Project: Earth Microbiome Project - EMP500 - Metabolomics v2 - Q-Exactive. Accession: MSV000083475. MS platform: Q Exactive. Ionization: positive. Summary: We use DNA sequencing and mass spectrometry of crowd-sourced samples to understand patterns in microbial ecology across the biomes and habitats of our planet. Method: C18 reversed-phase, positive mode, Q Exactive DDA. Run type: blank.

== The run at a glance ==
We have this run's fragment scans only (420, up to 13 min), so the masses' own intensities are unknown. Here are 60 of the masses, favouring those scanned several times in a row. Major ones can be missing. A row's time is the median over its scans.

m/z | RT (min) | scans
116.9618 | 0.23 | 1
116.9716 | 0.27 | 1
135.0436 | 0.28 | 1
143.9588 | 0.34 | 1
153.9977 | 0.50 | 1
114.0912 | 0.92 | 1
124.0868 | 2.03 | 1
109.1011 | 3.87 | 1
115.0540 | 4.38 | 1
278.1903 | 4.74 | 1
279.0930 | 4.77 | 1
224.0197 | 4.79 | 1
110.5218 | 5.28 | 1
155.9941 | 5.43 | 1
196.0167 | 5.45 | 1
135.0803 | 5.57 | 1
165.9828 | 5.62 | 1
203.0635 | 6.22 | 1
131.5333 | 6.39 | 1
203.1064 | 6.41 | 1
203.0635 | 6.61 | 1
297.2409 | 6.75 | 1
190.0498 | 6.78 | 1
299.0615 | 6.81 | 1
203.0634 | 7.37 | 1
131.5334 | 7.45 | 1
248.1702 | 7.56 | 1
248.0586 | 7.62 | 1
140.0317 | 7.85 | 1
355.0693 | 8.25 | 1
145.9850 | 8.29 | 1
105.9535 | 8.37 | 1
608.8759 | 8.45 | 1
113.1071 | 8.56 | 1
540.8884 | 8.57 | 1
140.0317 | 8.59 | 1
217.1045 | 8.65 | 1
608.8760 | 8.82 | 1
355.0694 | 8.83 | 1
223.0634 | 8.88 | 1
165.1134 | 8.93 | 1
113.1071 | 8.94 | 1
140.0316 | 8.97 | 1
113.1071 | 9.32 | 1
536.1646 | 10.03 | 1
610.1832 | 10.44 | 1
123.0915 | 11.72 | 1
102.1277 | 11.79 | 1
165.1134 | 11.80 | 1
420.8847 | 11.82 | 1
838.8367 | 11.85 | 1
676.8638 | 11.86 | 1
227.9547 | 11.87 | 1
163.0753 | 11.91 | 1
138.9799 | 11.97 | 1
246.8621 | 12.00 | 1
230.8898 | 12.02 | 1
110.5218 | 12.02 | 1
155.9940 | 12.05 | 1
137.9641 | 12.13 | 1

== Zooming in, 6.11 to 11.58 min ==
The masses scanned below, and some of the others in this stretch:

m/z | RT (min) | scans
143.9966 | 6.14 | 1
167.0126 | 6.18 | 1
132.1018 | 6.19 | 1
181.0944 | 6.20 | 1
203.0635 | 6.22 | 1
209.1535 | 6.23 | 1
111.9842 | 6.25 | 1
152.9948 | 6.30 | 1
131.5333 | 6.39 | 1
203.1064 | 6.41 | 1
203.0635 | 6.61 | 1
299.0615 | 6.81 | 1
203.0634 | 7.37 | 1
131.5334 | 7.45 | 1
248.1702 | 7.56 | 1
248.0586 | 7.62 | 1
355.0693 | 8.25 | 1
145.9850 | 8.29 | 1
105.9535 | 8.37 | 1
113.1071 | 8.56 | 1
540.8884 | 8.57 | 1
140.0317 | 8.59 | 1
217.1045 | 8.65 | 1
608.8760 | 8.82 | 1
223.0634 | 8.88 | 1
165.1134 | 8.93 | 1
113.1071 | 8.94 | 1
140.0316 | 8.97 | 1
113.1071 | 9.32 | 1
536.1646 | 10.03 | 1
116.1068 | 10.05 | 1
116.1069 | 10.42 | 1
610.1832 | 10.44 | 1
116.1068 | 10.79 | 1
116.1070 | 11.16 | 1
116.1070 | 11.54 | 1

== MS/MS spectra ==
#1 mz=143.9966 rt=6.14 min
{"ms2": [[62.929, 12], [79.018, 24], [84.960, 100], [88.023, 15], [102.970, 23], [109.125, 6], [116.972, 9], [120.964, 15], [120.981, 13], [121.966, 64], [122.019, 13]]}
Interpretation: Likely inorganic or metal-containing ion. (p = 0.80)

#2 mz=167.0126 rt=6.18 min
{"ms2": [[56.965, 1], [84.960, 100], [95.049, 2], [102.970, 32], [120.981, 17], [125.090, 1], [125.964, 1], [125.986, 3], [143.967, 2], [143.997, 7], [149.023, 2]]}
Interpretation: Likely inorganic or metal-containing ion. (p = 0.80)

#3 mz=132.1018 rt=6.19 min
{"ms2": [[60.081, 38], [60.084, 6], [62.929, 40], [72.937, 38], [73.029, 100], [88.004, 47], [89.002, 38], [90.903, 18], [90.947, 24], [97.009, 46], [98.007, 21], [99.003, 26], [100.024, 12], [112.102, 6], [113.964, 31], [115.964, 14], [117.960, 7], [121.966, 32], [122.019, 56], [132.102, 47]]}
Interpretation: The ion is C6H14NO2+. Much of the strong signal is not assigned to this ion.

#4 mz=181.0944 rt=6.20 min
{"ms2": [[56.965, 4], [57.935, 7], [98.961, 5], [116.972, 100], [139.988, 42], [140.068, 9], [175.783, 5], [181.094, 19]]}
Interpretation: Ion formula probably C7H14N2NaO2+. Much of the strong signal is not assigned to this ion.

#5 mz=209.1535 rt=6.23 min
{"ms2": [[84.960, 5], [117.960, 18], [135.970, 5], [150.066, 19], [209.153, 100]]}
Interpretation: The ion is C13H21O2+. A better scan would help confirm this.

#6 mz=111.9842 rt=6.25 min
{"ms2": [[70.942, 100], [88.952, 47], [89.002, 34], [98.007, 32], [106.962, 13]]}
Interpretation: Likely inorganic or metal-containing ion. (p = 0.80)

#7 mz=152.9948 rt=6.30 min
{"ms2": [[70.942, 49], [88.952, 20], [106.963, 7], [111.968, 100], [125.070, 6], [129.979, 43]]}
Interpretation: Likely inorganic or metal-containing ion. (p = 0.80)

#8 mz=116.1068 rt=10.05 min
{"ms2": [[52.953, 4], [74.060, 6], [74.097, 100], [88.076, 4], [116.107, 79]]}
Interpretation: The ion is C6H14NO+. (p = 1.00).
Assigned peaks:
- m/z 116.107 C6H14NO+ precursor
- m/z 88.076 C4H10NO+ loss of C2H4
- m/z 74.097 C4H12N+ loss of C2H2O
- m/z 74.060 C3H8NO+ loss of C3H6

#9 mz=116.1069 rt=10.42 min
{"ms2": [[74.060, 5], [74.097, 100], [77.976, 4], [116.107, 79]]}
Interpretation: The ion is C6H14NO+. (p = 0.99). Likely class: Carboxylic acids and derivatives.
Assigned peaks:
- m/z 116.107 C6H14NO+ precursor
- m/z 74.097 C4H12N+ loss of C2H2O
- m/z 74.060 C3H8NO+ loss of C3H6

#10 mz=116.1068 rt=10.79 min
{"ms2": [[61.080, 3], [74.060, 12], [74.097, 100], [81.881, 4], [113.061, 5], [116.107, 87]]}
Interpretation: The ion is C6H14NO+. (p = 1.00).
Assigned peaks:
- m/z 116.107 C6H14NO+ precursor
- m/z 74.097 C4H12N+ loss of C2H2O
- m/z 74.060 C3H8NO+ loss of C3H6

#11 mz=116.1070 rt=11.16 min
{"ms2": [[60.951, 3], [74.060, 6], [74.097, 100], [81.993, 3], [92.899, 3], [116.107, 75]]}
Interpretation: The ion is C6H14NO+. (p = 1.00).
Assigned peaks:
- m/z 116.107 C6H14NO+ precursor
- m/z 74.097 C4H12N+ loss of C2H2O
- m/z 74.060 C3H8NO+ loss of C3H6

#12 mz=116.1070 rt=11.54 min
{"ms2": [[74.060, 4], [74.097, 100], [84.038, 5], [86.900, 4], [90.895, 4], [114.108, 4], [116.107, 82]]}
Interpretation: The ion is C6H14NO+. (p = 0.99). Likely class: Carboxylic acids and derivatives.
Assigned peaks:
- m/z 116.107 C6H14NO+ precursor
- m/z 74.097 C4H12N+ loss of C2H2O
- m/z 74.060 C3H8NO+ loss of C3H6

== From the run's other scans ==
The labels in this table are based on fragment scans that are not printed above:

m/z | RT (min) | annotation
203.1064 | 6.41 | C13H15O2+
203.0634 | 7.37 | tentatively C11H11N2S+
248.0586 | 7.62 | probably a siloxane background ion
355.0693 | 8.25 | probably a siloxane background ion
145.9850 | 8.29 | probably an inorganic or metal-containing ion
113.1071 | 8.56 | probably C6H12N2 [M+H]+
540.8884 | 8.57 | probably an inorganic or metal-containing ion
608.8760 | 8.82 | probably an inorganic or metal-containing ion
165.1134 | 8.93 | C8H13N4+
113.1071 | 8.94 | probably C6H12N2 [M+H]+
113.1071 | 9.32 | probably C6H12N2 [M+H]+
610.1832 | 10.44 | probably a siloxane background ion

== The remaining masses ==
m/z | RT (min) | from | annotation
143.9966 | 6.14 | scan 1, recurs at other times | probably an inorganic or metal-containing ion (perhaps background, or a peak's tail)
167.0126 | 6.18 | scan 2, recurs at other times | probably an inorganic or metal-containing ion (perhaps background, or a peak's tail)
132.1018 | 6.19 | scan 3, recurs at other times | probably C6H14NO2+ (the spectrum may be mixed) (perhaps background, or a peak's tail)
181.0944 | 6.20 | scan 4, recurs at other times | tentatively C7H14N2NaO2+ (the spectrum may be mixed) (perhaps background, or a peak's tail)
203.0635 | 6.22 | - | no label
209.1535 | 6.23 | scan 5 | probably C13H21O2+
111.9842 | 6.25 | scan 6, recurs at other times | probably an inorganic or metal-containing ion (perhaps background, or a peak's tail)
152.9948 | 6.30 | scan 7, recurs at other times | probably an inorganic or metal-containing ion (perhaps background, or a peak's tail)
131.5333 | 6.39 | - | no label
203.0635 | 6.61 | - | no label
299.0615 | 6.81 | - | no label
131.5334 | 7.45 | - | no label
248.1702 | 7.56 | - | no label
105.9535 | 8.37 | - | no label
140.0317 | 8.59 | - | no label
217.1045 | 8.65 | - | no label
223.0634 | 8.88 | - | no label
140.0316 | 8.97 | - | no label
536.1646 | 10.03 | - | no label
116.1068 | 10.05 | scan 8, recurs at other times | C6H14NO+ (perhaps background, or a peak's tail)
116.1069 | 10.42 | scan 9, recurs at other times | C6H14NO+ (perhaps background, or a peak's tail)
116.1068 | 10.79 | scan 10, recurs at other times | C6H14NO+ (perhaps background, or a peak's tail)
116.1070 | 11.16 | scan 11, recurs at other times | C6H14NO+ (perhaps background, or a peak's tail)
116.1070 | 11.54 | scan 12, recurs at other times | C6H14NO+ (perhaps background, or a peak's tail)